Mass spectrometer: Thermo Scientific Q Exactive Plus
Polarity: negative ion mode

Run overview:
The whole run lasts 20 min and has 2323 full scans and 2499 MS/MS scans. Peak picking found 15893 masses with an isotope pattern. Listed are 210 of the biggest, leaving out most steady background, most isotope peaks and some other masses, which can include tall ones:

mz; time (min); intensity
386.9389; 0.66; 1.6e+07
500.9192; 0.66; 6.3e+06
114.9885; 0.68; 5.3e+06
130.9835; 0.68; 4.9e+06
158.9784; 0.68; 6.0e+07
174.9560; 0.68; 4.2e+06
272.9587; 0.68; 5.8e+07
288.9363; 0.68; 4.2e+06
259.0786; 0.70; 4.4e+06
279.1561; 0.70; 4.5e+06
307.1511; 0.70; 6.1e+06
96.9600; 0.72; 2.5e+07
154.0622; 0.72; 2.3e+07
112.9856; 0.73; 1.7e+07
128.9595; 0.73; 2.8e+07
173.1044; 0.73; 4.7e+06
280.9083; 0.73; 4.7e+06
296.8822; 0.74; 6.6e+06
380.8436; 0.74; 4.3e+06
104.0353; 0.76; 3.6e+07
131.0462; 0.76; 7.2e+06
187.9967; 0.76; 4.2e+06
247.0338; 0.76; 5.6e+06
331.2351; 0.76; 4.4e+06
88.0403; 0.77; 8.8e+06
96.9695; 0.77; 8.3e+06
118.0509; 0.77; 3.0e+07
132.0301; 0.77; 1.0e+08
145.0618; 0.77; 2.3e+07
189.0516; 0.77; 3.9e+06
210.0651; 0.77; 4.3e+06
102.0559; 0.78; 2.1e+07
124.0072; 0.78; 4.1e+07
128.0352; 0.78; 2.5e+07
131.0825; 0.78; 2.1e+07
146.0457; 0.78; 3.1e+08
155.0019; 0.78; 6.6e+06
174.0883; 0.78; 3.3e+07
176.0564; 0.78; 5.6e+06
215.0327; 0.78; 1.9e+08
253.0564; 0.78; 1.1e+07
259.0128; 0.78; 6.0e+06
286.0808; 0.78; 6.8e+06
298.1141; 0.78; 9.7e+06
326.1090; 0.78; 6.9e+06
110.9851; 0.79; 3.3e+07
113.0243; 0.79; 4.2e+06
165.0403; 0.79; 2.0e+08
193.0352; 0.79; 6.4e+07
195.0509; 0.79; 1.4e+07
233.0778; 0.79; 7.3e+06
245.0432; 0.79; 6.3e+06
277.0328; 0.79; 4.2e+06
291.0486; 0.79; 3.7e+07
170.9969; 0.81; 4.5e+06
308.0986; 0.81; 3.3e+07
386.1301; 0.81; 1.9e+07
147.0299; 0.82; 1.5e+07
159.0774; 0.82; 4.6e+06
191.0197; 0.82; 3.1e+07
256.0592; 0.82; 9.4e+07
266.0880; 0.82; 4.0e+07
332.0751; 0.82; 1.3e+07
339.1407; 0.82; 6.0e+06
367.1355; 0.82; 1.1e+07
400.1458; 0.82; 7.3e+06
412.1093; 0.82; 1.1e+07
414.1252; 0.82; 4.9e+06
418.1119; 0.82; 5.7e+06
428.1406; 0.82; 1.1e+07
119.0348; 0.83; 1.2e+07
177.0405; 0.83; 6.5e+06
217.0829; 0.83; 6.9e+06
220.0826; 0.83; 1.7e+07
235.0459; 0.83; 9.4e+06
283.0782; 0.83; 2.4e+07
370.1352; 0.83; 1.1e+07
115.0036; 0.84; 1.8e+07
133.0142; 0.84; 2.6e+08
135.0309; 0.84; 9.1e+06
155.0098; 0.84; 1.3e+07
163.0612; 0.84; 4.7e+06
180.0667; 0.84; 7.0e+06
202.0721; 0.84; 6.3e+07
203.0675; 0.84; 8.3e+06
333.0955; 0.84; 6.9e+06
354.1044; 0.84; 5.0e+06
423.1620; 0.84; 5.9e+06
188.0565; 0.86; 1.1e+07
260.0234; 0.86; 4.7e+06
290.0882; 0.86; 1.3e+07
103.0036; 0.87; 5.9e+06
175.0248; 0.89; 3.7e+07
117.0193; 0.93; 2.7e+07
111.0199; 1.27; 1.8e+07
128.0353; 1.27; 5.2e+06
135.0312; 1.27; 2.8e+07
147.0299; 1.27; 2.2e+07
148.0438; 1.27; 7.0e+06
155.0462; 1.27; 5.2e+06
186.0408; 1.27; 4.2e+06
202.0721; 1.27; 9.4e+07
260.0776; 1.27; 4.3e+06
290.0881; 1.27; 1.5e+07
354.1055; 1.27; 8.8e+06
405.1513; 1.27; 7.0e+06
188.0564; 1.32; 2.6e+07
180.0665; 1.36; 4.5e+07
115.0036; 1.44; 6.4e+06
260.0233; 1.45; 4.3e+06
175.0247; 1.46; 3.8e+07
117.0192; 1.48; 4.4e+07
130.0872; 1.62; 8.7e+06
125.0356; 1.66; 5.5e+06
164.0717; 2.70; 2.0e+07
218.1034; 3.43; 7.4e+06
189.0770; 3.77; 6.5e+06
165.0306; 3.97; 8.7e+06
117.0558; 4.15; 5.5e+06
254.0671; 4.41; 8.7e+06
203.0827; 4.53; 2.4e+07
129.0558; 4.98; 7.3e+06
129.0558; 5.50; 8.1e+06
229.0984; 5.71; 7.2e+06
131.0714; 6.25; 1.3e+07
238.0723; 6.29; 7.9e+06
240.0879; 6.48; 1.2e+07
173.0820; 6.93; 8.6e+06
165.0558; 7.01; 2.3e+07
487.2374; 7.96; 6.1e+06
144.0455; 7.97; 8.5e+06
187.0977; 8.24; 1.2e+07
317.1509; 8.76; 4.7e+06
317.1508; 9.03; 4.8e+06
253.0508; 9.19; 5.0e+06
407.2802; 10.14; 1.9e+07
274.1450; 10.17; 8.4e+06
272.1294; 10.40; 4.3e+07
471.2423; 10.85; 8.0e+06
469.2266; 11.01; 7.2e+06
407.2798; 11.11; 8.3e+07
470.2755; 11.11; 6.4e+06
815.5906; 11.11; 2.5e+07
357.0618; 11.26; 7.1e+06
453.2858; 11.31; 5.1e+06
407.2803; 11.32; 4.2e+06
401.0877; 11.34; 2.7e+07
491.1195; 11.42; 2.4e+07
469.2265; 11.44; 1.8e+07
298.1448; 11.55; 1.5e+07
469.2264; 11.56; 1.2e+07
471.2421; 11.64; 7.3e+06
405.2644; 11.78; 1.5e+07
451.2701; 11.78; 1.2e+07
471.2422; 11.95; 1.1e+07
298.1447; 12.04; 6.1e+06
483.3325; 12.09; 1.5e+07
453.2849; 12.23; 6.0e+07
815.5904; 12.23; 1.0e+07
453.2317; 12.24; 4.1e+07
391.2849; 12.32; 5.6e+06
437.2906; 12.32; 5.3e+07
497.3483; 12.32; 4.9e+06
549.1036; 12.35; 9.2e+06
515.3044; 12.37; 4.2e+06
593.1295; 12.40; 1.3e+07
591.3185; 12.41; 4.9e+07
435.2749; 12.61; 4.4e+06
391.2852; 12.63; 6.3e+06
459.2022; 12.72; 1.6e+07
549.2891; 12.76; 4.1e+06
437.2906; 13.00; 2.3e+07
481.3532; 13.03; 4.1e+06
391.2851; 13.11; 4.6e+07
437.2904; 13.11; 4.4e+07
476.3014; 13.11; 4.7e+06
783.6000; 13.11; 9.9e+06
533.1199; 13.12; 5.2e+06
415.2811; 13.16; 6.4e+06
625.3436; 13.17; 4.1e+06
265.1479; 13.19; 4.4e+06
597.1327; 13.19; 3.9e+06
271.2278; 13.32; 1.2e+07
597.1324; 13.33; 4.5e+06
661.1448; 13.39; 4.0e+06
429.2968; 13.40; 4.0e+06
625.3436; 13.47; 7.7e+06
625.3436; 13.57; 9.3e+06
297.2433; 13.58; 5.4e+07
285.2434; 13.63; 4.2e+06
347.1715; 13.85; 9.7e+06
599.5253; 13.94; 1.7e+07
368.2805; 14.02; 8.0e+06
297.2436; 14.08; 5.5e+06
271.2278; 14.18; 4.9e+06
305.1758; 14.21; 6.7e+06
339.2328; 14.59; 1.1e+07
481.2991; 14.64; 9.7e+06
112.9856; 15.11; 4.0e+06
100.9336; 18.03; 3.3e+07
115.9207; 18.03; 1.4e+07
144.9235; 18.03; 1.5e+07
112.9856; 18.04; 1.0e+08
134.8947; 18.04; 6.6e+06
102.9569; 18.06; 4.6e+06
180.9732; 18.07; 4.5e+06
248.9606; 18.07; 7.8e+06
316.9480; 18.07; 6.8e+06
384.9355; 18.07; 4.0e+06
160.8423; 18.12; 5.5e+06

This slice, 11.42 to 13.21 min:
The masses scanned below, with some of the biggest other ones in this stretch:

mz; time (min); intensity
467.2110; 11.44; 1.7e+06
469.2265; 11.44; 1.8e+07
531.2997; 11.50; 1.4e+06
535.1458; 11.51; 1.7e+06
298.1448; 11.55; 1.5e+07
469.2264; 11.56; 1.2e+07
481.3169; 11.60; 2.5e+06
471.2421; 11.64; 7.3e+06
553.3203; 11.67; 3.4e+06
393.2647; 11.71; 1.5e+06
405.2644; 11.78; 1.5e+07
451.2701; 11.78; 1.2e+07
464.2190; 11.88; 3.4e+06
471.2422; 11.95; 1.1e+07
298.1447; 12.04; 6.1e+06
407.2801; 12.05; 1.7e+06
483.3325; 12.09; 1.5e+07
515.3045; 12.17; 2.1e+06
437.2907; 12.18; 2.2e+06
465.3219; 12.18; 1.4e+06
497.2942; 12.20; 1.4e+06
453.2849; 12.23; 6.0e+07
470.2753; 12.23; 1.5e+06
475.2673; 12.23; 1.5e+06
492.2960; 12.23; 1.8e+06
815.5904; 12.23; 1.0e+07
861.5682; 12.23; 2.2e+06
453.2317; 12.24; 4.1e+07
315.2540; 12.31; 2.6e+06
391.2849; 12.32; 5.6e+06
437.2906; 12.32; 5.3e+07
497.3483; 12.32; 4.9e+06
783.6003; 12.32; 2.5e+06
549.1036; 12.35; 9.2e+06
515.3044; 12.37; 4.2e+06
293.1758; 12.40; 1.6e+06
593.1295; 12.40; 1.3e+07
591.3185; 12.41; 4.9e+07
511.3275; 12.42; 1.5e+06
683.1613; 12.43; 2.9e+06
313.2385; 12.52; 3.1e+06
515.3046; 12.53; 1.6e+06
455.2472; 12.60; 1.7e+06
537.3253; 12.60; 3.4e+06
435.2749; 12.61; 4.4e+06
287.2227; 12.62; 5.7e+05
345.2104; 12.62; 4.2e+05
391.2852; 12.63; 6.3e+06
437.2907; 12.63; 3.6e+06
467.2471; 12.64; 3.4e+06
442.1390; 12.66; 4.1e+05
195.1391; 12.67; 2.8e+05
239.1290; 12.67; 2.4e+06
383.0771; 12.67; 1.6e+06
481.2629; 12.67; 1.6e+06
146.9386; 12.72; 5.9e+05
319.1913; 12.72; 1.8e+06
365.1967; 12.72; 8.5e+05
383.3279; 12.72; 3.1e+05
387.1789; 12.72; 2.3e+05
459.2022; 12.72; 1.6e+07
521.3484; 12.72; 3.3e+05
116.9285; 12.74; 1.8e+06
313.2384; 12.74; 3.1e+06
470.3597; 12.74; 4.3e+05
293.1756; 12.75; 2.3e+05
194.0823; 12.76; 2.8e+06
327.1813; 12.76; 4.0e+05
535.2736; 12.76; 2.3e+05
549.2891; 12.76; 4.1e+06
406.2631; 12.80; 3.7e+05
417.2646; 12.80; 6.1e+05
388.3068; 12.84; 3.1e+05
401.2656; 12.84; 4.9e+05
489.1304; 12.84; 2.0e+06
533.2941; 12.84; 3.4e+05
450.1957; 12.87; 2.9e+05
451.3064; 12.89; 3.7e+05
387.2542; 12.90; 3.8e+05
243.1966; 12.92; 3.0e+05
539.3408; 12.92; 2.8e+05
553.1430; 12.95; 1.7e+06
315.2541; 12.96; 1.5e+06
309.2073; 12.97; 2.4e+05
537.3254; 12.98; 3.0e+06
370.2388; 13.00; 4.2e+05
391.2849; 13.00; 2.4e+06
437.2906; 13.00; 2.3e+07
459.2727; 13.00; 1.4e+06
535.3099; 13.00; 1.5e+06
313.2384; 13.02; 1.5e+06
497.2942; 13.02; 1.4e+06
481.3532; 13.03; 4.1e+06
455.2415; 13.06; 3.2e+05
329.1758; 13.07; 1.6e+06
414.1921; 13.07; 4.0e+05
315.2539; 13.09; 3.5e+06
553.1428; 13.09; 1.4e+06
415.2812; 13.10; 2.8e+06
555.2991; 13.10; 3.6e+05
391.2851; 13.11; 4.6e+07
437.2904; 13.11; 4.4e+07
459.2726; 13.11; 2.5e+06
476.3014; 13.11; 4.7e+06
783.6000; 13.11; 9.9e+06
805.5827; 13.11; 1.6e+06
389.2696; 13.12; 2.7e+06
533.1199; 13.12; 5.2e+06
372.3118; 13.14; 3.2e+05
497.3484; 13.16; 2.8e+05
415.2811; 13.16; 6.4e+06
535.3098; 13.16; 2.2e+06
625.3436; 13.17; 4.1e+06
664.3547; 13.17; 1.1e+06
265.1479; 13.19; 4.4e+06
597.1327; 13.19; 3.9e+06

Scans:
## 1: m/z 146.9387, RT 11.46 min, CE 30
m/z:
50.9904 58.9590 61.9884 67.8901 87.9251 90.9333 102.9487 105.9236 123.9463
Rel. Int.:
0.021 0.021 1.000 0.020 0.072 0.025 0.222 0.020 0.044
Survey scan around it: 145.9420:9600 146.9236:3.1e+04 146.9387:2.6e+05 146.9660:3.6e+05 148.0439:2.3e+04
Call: Reads as inorganic or metal-containing ion. A better scan would help confirm this. The spectrum may be mixed.

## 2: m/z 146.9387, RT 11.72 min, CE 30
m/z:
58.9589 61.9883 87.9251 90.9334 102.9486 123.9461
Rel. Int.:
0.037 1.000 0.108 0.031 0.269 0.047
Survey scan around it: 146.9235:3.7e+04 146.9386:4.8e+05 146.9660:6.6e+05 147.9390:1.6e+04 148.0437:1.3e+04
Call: Reads as inorganic or metal-containing ion. The spectrum may be mixed.

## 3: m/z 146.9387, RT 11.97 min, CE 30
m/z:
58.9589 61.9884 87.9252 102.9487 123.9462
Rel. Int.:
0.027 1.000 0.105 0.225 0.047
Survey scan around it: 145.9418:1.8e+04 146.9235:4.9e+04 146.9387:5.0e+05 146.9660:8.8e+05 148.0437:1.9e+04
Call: Reads as inorganic or metal-containing ion. The spectrum may be mixed.

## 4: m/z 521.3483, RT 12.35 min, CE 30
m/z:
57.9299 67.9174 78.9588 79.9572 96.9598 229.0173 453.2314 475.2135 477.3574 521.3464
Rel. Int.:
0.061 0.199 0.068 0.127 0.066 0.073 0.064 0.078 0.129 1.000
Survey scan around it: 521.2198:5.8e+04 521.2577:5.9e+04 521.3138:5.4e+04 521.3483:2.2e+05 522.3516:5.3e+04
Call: Ion formula probably C30H49O7-. Another ion of the same compound would help confirm this.

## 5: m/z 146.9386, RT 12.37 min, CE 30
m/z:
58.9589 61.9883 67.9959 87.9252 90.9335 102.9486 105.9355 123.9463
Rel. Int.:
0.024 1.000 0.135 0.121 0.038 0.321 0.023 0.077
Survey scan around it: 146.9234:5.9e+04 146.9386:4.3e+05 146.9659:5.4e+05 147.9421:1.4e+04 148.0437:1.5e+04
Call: Reads as inorganic or metal-containing ion. The spectrum may be mixed.

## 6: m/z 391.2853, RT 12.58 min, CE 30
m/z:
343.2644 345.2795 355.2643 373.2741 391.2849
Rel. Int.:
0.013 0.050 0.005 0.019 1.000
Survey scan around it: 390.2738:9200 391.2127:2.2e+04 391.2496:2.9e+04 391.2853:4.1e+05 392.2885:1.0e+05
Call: Ion formula C24H39O4-; adduct and structure open. Likely class: Steroids and steroid derivatives.
Peaks: 343.2644 C23H35O2- (loss of CH4O2) | 345.2795 C23H37O2- (loss of CH2O2) | 355.2643 C24H35O2- (loss of 2 H2O) | 373.2741 C24H37O3- (loss of H2O) | 391.2849 precursor

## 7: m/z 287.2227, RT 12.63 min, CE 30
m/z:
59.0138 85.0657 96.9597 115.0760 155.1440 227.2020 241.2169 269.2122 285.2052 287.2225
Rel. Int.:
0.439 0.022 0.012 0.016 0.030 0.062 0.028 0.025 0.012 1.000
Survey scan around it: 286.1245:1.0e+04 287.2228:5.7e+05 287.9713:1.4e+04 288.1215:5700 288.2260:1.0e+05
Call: Ion formula C16H31O4-; adduct and structure open.
Peaks: 59.0138 C2H3O2- | 85.0657 C5H9O- | 155.1440 C10H19O- | 227.2020 C14H27O2- (loss of C2H4O2) | 241.2169 C15H29O2- (loss of CH2O2) | 269.2122 C16H29O3- (loss of H2O) | 287.2225 precursor

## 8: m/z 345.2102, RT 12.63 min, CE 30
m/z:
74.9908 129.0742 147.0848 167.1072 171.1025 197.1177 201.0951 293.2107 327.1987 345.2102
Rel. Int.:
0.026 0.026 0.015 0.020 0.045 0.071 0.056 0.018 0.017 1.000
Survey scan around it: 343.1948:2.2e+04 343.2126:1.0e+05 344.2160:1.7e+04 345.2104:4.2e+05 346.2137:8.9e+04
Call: Likely formula C18H34O4S ([M-H]-, ion C18H33O4S-). Likely class: Fatty Acyls.
Peaks: 74.9908 C2H3OS- | 129.0742 C7H13S- | 147.0848 C7H15OS- | 167.1072 C10H15O2- | 171.1025 C9H15O3- | 197.1177 C11H17O3- | 201.0951 C10H17O2S- | 327.1987 C18H31O3S- (loss of H2O) | 345.2102 precursor

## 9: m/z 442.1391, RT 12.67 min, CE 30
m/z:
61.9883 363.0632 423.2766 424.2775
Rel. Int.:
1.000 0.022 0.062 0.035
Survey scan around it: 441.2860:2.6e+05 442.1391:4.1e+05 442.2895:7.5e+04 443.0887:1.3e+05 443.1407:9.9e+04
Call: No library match. Formula candidates: C19H25ClN3O7-, score 0.20.

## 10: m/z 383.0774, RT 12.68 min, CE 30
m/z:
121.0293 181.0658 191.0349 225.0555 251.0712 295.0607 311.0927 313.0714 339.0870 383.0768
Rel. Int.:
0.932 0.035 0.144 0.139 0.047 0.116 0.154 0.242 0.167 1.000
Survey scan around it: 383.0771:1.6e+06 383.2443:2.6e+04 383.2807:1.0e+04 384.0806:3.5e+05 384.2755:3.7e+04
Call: Likely formula C20H16O8 ([M-H]-, ion C20H15O8-).
Peaks: 121.0293 C7H5O2- | 191.0349 C10H7O4- | 225.0555 C14H9O3- | 251.0712 C16H11O3- | 295.0607 C17H11O5- (loss of C3H4O3) | 311.0927 C18H15O5- (loss of C2O3) | 313.0714 C17H13O6- (loss of C3H2O2) | 339.0870 C19H15O6- (loss of CO2) | 383.0768 precursor
Chance of each structure for C20H16O8 [M-H]-: O=C1OCCOC(=O)c2ccc(cc2)C(=O)OCCOC(=O)c2ccc1cc2, p=34% | O=C1OCCOC(=O)c2ccccc2C(=O)OCCOC(=O)c2ccccc21, p=15% | O=C1OCCOC(=O)c2cccc(c2)C(=O)OCCOC(=O)c2cccc1c2, p=9% | none of these, p=42%

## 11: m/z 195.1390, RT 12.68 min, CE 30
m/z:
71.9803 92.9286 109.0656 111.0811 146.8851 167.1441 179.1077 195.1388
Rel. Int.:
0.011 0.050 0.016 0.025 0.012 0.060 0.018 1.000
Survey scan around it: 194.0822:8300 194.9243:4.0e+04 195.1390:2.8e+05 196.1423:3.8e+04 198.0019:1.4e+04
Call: Likely formula C12H20O2 ([M-H]-, ion C12H19O2-).
Peaks: 109.0656 C7H9O- (loss of C5H10O) | 111.0811 C7H11O- (loss of C5H8O) | 167.1441 C11H19O- (loss of CO) | 179.1077 C11H15O2- (loss of CH4) | 195.1388 precursor

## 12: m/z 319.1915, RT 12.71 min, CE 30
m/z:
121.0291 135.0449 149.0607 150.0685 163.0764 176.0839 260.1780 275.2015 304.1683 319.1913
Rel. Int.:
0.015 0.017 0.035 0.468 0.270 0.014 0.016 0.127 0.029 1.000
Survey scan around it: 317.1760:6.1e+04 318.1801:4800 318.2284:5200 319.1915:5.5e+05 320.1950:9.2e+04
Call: Ion formula C19H27O4-; adduct and structure open.
Peaks: 149.0607 C9H9O2- | 150.0685 C9H10O2-• | 163.0764 C10H11O2- | 275.2015 C18H27O2- (loss of CO2) | 319.1913 precursor

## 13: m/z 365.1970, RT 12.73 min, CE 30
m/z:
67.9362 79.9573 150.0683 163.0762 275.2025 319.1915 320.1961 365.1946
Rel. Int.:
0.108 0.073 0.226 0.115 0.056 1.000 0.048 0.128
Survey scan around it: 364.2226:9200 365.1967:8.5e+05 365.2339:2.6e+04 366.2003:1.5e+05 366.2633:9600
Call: Appears at about the same time as scan 12, and together they fit one molecule, C19H28O4, as [M-H]- there and [M+HCOO]- here. That would make the ion C20H29O6-.
Peaks: 150.0683 C9H10O2-• | 163.0762 C10H11O2- | 275.2025 C18H27O2- (loss of C2H2O4) | 319.1915 C19H27O4- (loss of CH2O2) | 365.1946 precursor

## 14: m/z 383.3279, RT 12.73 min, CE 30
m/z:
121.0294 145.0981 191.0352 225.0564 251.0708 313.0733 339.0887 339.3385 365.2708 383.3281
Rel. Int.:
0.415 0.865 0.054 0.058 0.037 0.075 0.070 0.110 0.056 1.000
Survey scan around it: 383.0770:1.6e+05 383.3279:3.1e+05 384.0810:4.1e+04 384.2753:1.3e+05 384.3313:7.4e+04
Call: Likely formula C22H44N2O3 ([M-H]-, ion C22H43N2O3-).
Peaks: 121.0294 C7H5O2- | 145.0981 C6H13N2O2- | 339.3385 C21H43N2O- (loss of CO2) | 383.3281 precursor
Chance of each structure for C22H44N2O3 [M-H]-: Lys-C16:0, CCCCCCCCCCCCCCCC(=O)NC(CCCCN)C(=O)O, p=25% | 2-amino-6-(hexadecanoylamino)hexanoic acid, CCCCCCCCCCCCCCCC(=O)NCCCCC(N)C(=O)O, p=23% | none of these, p=52%

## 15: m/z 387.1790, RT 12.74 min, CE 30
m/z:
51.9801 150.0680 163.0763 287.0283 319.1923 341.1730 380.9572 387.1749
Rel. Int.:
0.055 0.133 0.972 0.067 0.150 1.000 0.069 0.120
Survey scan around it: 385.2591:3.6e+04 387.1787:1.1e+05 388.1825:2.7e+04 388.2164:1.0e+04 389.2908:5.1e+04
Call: Appears at about the same time as scan 12, and together they fit one molecule, C19H28O4, as [M-H]- there and [M-H+HCOONa]- here. The ion is then C20H28NaO6-.
Peaks: 150.0680 C9H10O2-• | 163.0763 C10H11O2- | 319.1923 C19H27O4- (loss of CHNaO2) | 341.1730 C19H26NaO4- (loss of CH2O2) | 387.1749 precursor

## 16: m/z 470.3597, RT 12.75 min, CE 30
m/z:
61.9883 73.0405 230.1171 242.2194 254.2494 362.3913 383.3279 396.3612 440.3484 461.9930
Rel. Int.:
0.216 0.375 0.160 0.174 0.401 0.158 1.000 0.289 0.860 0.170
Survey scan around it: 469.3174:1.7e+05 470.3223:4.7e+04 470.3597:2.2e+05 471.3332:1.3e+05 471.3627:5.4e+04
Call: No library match. Formula candidates: C25H48N3O5-, score 0.62. Under C25H48N3O5-: assigned ions: 440.3484 C24H46N3O4-, 383.3279 C22H43N2O3-, 254.2494 C16H32NO-, 73.0405 C2H5N2O-. Neutral losses: CH2O to 440.3484.

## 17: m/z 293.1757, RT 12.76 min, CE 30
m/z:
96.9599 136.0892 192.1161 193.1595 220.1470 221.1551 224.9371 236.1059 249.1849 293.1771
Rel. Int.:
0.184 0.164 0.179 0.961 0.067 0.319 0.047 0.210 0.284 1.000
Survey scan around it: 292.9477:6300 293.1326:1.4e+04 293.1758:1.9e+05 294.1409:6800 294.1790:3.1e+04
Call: The ion is best explained as C17H25O4-.
Peaks: 136.0892 C9H12O-• | 192.1161 C12H16O2-• | 193.1595 C13H21O- | 221.1551 C14H21O2- (loss of C3H4O2) | 236.1059 C13H16O4-• | 249.1849 C16H25O2- (loss of CO2) | 293.1771 precursor

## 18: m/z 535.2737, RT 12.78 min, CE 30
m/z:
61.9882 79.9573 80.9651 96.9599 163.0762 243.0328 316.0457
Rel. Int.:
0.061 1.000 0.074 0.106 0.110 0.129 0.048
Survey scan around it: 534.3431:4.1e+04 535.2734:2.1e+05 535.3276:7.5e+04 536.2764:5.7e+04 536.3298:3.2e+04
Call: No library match. Formula candidates: C29H43O7S-, score 0.44.

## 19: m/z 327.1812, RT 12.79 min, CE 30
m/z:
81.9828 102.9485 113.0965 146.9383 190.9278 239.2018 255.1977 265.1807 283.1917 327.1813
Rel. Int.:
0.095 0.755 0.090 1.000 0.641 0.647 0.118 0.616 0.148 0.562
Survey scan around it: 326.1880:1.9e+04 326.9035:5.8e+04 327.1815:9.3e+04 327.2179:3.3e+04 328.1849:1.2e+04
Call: Ion formula C17H27O6-; adduct and structure open. The spectrum may be mixed.

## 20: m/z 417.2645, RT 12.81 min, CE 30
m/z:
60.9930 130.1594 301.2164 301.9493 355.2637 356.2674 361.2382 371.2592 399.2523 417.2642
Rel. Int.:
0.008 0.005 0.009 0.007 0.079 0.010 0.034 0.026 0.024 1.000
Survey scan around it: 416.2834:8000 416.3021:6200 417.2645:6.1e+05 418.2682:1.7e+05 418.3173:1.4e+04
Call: Ion formula C25H37O5-; adduct and structure open.
Peaks: 60.9930 CHO3- | 301.2164 C20H29O2- | 355.2637 C24H35O2- (loss of CH2O3) | 361.2382 C22H33O4- (loss of C3H4O) | 371.2592 C24H35O3- (loss of CH2O2) | 399.2523 C25H35O4- (loss of H2O) | 417.2642 precursor

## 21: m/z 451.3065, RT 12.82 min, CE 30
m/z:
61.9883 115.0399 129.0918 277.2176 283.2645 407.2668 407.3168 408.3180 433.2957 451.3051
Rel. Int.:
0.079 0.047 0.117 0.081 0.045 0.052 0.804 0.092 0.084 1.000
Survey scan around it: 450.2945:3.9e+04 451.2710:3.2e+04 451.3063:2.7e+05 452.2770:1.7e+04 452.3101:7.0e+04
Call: Likely formula C26H44O6 ([M-H]-, ion C26H43O6-).
Peaks: 115.0399 C5H7O3- | 129.0918 C7H13O2- | 277.2176 C18H29O2- | 283.2645 C18H35O2- | 407.3168 C25H43O4- (loss of CO2) | 433.2957 C26H41O5- (loss of H2O) | 451.3051 precursor

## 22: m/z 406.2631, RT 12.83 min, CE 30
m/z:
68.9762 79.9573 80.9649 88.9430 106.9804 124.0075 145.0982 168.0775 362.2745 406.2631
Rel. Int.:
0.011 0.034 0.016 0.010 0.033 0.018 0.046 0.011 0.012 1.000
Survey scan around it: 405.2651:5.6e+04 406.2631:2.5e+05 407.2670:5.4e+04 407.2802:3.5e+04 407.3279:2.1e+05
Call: Likely formula C20H41NO5S ([M-H]-, ion C20H40NO5S-). Likely class: Fatty Acyls.
Peaks: 80.9649 HO3S- | 106.9804 C2H3O3S- | 124.0075 C2H6NO3S- | 362.2745 C19H40NO3S- (loss of CO2) | 406.2631 precursor
Chance of each structure for C20H41NO5S [M-H]-: CCCCCCC(O)CCCCCCCCCCC(=O)NCCS(=O)(=O)O (in silico), p=5% | CCCCCCCCC(O)CCCCCCCCC(=O)NCCS(=O)(=O)O (in silico), p=3% | CCCCCCCCCC(O)CCCCCCCC(=O)NCCS(=O)(=O)O (in silico), p=3% | none of these, p=89%

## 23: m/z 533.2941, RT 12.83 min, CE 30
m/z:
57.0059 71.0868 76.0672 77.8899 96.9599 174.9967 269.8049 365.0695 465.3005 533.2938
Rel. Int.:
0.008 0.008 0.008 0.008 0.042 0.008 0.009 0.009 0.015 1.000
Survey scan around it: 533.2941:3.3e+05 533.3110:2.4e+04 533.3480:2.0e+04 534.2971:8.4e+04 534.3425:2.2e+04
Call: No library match. Formula candidates: C24H46N4O5PS-, score 0.32; C30H45O6S-, score 0.23.

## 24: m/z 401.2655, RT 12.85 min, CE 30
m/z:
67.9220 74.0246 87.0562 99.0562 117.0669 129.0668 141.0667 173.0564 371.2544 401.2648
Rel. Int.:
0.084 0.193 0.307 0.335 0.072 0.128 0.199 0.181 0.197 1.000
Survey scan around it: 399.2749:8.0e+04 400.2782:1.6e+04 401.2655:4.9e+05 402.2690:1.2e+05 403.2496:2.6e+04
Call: Likely formula C20H38N2O6 ([M-H]-, ion C20H37N2O6-). Likely class: Carboxylic acids and derivatives.
Peaks: 74.0246 C2H4NO2- | 87.0562 C3H7N2O- | 99.0562 C4H7N2O- | 117.0669 C4H9N2O2- | 129.0668 C5H9N2O2- | 141.0667 C6H9N2O2- | 173.0564 C6H9N2O4- | 371.2544 C19H35N2O5- (loss of CH2O) | 401.2648 precursor
Chance of each structure for C20H38N2O6 [M-H]-: CCCCCCCCCCCCC(O)CC(=O)NCC(=O)NC(CO)C(=O)O (in silico), p=12% | CC(C)CCCCCCCCCC(O)CC(=O)NCC(=O)NC(CO)C(=O)O (in silico), p=3% | none of these, p=85%

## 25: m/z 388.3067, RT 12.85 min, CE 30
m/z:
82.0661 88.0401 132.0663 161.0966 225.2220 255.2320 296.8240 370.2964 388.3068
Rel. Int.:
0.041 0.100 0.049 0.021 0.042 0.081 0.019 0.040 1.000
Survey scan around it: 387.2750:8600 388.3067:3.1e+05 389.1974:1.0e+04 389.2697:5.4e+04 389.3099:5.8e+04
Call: Likely formula C21H43NO5 ([M-H]-, ion C21H42NO5-).
Peaks: 82.0661 C5H8N- | 88.0401 C3H6NO2- | 132.0663 C5H10NO3- | 161.0966 C11H13O- | 225.2220 C15H29O- | 255.2320 C16H31O2- | 370.2964 C21H40NO4- (loss of H2O) | 388.3068 precursor

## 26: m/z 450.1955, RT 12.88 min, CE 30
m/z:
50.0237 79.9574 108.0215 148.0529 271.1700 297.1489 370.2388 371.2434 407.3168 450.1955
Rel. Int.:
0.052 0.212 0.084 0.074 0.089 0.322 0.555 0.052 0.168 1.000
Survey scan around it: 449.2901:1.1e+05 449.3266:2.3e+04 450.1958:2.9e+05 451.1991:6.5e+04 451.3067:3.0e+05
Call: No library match. Formula candidates: C23H32NO6S-, score 0.88. The first would be C23H33NO6S as [M-H]-. Under C23H32NO6S-: assigned ions: 370.2388 C23H32NO3-, 297.1489 C19H21O3-, 271.1700 C18H23O2-. Neutral losses: SO3 to 370.2388.

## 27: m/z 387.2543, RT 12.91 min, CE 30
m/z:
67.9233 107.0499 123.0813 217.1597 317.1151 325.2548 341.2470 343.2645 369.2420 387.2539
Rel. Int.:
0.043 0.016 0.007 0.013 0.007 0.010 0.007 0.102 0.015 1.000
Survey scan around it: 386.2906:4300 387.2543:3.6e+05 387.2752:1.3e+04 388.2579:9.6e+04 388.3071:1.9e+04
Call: Ion formula C24H35O4-; adduct and structure open. Likely class: Steroids and steroid derivatives.
Peaks: 107.0499 C7H7O- | 123.0813 C8H11O- | 217.1597 C15H21O- | 341.2470 C23H33O2- (loss of CH2O2) | 343.2645 C23H35O2- (loss of CO2) | 369.2420 C24H33O3- (loss of H2O) | 387.2539 precursor

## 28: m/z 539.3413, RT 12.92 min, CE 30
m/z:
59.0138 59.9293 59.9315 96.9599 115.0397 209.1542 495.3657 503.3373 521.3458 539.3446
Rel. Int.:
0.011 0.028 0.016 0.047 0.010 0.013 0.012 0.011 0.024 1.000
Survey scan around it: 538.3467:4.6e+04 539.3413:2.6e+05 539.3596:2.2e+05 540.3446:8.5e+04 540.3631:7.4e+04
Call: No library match. Formula: undetermined.

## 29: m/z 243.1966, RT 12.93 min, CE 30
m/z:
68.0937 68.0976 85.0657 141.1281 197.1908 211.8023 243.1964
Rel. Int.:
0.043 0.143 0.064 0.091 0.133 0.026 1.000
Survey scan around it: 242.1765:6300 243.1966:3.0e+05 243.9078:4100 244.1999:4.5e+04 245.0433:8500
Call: Ion formula C14H27O3-; adduct and structure open.
Peaks: 85.0657 C5H9O- | 141.1281 C9H17O- | 197.1908 C13H25O- (loss of CH2O2) | 243.1964 precursor

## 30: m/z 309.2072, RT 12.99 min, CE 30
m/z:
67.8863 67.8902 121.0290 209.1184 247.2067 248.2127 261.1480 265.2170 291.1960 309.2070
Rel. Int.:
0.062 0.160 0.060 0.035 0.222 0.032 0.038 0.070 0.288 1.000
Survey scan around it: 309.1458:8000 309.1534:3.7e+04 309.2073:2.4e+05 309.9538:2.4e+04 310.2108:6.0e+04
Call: Likely formula C18H30O4 ([M-H]-, ion C18H29O4-). Likely class: Fatty Acyls.
Peaks: 121.0290 C7H5O2- | 209.1184 C12H17O3- | 247.2067 C17H27O- (loss of CH2O3) | 265.2170 C17H29O2- (loss of CO2) | 291.1960 C18H27O3- (loss of H2O) | 309.2070 precursor

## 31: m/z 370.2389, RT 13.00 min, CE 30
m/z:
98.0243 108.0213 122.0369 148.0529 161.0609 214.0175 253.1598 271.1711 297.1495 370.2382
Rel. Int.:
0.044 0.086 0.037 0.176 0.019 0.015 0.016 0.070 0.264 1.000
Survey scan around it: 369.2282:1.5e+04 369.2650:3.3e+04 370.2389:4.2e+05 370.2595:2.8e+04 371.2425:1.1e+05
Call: Ion formula probably C23H32NO3-.
Peaks: 98.0243 C4H4NO2- | 108.0213 C6H4O2-• | 122.0369 C7H6O2-• | 148.0529 C9H8O2-• | 161.0609 C10H9O2- | 253.1598 C18H21O- | 271.1711 C18H23O2- (loss of C5H9NO) | 297.1495 C19H21O3- (loss of C4H11N) | 370.2382 precursor

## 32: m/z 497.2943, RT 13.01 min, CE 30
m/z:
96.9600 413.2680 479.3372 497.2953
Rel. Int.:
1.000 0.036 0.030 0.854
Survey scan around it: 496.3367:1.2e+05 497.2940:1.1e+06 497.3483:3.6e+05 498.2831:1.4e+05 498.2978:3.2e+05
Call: Likely formula C27H46O6S ([M-H]-, ion C27H45O6S-). Likely class: Steroids and steroid derivatives.
Peaks: 96.9600 HO4S- | 497.2953 precursor
Chance of each structure for C27H46O6S [M-H]-: CC(C)CCCC(CO)C1CCC2C3CC=C4C(O)C(OS(=O)(=O)O)CCC4(C)C3CCC12C, p=7% | CC(C)CCCC(COS(=O)(=O)O)C1CCC2C3CC=C4C(O)C(O)CCC4(C)C3CCC12C, p=7% | CC(C)C(CCC(C)C1CCC2C3C(O)CC4CC(=O)CCC4(C)C3CCC12C)OS(=O)(=O)O (in silico), p=3% | none of these, p=83%

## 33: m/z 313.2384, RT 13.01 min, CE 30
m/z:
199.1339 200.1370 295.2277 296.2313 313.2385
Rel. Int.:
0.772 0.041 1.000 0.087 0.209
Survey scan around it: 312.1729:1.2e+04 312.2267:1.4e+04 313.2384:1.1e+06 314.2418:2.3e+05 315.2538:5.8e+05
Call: Likely formula C18H34O4 ([M-H]-, ion C18H33O4-).
Peaks: 199.1339 C11H19O3- | 295.2277 C18H31O3- (loss of H2O) | 313.2385 precursor
Chance of each structure for C18H34O4 [M-H]-: 8-[3-(2-hydroxyoctyl)oxiran-2-yl]octanoic acid, CCCCCCC(O)CC1OC1CCCCCCCC(=O)O, p=8% | CCCCCCC(O)CC(=O)CCCCCCCCC(=O)O (in silico), p=3% | none of these, p=89%

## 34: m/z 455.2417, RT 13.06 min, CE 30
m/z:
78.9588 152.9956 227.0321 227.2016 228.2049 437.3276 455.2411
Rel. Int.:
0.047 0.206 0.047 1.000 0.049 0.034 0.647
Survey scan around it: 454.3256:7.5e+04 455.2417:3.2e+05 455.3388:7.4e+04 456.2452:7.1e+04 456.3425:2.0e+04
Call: LPG 14:0, C20H41O9P, [M-H]-; lysophosphatidylglycerol by its class-specific fragments. The spectrum gives chain length, not branching or attachment site.
Peaks: 78.9588 O3P- | 152.9956 C3H6O5P- | 227.0321 C6H12O7P- | 227.2016 C14H27O2- | 455.2411 precursor

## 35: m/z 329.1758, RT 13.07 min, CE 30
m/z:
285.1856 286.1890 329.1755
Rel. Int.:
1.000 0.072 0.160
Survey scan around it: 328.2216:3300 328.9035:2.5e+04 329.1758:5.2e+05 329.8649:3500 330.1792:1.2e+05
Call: Likely formula C20H26O4 ([M-H]-, ion C20H25O4-).
Peaks: 285.1856 C19H25O2- (loss of CO2) | 329.1755 precursor
Chance of each structure for C20H26O4 [M-H]-: Carnosol, CC(C)c1cc2c(c(O)c1O)C13CCCC(C)(C)C1CC2OC3=O, p=15% | Jolkinolide B, CC1=C2C3OC34CCC3C(C)(C)CCCC3(C)C4C3OC23OC1=O, p=9% | CCCc1cc(O)c2c(c1C(=O)O)OC(C)(CCC=C(C)C)C=C2, p=6% | 15-Deoxypulic acid, C=C1CCC(C)C(C)(CCC2=CCOC2=O)CC=CC=C1C(=O)O, p=4% | none of these, p=66%

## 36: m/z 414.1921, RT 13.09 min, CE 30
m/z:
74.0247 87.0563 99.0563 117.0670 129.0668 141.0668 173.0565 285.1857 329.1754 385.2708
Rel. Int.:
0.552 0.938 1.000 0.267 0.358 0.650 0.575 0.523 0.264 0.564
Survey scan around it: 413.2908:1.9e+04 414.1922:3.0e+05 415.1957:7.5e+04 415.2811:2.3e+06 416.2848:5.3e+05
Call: Ion formula probably C23H28NO6-. Some main peaks are unassigned, so the spectrum may be mixed.

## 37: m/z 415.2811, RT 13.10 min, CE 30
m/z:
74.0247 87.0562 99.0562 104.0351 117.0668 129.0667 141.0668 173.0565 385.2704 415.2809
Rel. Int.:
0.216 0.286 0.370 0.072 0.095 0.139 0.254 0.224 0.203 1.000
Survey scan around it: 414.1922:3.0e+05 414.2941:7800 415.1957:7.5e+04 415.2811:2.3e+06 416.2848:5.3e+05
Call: Ion formula C21H39N2O6-; adduct and structure open. Likely class: Carboxylic acids and derivatives.
Peaks: 74.0247 C2H4NO2- | 87.0562 C3H7N2O- | 99.0562 C4H7N2O- | 104.0351 C3H6NO3- | 117.0668 C4H9N2O2- | 129.0667 C5H9N2O2- | 141.0668 C6H9N2O2- | 173.0565 C6H9N2O4- | 385.2704 C20H37N2O5- (loss of CH2O) | 415.2809 precursor

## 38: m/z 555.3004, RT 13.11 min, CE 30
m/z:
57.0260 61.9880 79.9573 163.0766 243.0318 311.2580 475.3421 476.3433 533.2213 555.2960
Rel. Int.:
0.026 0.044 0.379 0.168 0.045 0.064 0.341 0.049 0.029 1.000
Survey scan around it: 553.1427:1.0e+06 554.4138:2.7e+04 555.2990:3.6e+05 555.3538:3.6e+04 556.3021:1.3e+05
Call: Ion formula C29H47O8S-; adduct and structure open.
Peaks: 163.0766 C10H11O2- | 311.2580 C19H35O3- | 475.3421 C29H47O5- (loss of SO3) | 555.2960 precursor

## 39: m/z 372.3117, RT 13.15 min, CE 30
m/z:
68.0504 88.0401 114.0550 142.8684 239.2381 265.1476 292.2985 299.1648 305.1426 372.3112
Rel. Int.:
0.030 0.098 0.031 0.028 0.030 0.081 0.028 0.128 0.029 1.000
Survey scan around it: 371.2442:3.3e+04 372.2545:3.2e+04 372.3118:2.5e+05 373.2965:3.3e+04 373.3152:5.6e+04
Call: Ion formula probably C21H42NO4-.

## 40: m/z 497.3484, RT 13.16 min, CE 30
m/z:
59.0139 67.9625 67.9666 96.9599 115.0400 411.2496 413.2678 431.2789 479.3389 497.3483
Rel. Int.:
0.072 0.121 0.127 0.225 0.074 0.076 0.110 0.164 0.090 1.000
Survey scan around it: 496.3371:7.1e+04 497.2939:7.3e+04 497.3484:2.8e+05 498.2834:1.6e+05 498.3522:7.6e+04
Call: Ion formula probably C28H49O7-.

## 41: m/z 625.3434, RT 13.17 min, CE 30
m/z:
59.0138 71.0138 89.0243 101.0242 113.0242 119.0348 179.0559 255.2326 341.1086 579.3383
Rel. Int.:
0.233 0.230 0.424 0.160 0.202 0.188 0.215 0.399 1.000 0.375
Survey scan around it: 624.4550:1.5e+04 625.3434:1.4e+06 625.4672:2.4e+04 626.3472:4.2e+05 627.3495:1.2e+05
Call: Ion formula C29H53O14-; adduct and structure open.
Peaks: 59.0138 C2H3O2- | 71.0138 C3H3O2- | 89.0243 C3H5O3- | 101.0242 C4H5O3- | 113.0242 C5H5O3- | 119.0348 C4H7O4- | 179.0559 C6H11O6- | 255.2326 C16H31O2- | 341.1086 C12H21O11- | 579.3383 C28H51O12- (loss of CH2O2)

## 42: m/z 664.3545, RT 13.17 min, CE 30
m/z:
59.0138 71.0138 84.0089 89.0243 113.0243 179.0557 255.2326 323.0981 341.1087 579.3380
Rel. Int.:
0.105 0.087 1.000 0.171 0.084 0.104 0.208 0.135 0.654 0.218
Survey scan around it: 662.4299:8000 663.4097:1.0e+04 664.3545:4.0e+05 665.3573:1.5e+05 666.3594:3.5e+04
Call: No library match. Formula: undetermined.

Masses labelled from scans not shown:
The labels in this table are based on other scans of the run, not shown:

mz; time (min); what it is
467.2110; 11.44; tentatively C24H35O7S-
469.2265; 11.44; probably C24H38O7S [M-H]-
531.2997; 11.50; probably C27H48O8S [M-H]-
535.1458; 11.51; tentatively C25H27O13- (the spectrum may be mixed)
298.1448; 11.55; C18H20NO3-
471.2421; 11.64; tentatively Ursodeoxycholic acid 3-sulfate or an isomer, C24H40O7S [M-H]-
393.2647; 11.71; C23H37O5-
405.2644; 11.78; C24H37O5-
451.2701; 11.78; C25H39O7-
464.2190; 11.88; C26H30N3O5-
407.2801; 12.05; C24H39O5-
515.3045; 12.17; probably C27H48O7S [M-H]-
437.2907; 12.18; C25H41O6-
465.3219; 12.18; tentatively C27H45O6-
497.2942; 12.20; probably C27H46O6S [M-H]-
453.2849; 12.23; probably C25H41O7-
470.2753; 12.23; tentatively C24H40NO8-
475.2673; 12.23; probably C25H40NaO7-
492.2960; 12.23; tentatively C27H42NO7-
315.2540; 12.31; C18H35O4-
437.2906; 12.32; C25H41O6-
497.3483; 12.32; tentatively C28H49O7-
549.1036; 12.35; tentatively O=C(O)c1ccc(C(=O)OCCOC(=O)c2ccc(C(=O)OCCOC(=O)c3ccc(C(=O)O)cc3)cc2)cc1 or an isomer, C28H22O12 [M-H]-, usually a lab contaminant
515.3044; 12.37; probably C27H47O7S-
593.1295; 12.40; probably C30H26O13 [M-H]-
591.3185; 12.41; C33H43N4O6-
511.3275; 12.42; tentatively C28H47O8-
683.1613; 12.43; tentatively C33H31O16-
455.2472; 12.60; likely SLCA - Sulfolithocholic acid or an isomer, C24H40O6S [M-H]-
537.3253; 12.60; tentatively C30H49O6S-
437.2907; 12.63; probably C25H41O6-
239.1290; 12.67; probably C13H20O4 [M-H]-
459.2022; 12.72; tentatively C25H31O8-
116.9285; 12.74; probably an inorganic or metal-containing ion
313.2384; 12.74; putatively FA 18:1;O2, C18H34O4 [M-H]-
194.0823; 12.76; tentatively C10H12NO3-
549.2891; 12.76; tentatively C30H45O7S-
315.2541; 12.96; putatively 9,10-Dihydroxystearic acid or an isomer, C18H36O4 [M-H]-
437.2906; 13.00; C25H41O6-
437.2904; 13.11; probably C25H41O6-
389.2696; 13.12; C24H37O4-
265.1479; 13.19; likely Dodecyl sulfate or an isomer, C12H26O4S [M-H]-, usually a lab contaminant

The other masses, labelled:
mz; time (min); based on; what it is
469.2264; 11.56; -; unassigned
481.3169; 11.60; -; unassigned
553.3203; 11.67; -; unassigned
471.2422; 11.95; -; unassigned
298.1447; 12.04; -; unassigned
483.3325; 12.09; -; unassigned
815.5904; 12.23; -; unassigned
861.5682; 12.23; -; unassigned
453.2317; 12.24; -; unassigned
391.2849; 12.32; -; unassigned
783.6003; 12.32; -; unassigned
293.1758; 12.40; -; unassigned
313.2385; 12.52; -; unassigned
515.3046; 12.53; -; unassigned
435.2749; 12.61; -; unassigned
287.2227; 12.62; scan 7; C16H31O4-
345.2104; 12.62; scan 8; probably C18H34O4S [M-H]-
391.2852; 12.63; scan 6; C24H39O4-
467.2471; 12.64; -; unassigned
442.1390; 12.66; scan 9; unassigned
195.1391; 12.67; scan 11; probably C12H20O2 [M-H]-
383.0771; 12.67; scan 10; probably C20H16O8 [M-H]-
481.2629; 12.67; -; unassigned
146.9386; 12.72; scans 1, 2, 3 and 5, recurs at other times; probably an inorganic or metal-containing ion (perhaps background, or a peak's tail)
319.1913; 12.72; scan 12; C19H27O4-, which with 365.1967 and 387.1789 fits [M-H]- of C19H28O4
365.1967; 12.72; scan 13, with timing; probably [M+HCOO]- of the molecule that gives 319.1913 (C19H28O4)
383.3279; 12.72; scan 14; probably C22H44N2O3 [M-H]-
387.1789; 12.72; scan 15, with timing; probably [M-H+HCOONa]- of the molecule that gives 319.1913 (C19H28O4)
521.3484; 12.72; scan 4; tentatively C30H49O7-
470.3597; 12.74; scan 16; unassigned
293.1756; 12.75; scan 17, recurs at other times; C17H25O4- (perhaps background, or a peak's tail)
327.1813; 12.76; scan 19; probably C17H27O6- (the spectrum may be mixed)
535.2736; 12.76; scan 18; unassigned
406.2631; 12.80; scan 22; probably C20H41NO5S [M-H]-
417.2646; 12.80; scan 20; C25H37O5-
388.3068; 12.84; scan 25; probably C21H43NO5 [M-H]-
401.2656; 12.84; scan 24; probably C20H38N2O6 [M-H]-
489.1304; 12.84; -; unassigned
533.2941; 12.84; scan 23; unassigned
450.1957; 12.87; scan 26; unassigned
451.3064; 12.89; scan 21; probably C26H44O6 [M-H]-
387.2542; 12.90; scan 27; C24H35O4-
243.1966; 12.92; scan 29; C14H27O3-
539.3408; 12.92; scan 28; unassigned
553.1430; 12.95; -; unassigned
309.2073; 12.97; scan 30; probably C18H30O4 [M-H]-
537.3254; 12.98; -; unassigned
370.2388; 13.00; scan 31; tentatively C23H32NO3-
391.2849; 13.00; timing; probably [M-H]- of the molecule that gives 437.2906 (C24H40O4)
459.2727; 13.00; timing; probably [M-H+HCOONa]- of the molecule that gives 437.2906 (C24H40O4)
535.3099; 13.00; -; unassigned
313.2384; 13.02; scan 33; probably C18H34O4 [M-H]-
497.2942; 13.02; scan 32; probably C27H46O6S [M-H]-
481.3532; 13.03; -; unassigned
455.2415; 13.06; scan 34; LPG 14:0, C20H41O9P [M-H]-
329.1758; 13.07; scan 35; probably C20H26O4 [M-H]-
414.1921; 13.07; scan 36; tentatively C23H28NO6- (the spectrum may be mixed)
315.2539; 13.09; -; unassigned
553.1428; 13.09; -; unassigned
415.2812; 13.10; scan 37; C21H39N2O6-
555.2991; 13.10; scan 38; C29H47O8S-
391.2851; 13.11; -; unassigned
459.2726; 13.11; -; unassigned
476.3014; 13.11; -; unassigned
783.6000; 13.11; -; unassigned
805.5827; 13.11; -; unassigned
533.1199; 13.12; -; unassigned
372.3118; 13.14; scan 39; tentatively C21H42NO4-
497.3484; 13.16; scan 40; tentatively C28H49O7-
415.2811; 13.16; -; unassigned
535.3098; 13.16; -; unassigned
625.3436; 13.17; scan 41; C29H53O14-
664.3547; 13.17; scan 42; unassigned
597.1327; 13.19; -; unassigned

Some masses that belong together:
- At 12.72 min, 3 masses probably come from one molecule, C19H28O4: 319.1913 [M-H]-, 365.1967 [M+HCOO]- and 387.1789 [M-H+HCOONa]-.
- At 13.00 min, 3 masses probably come from one molecule, C24H40O4: 437.2906 [M+HCOO]-, 391.2849 [M-H]- and 459.2727 [M-H+HCOONa]-.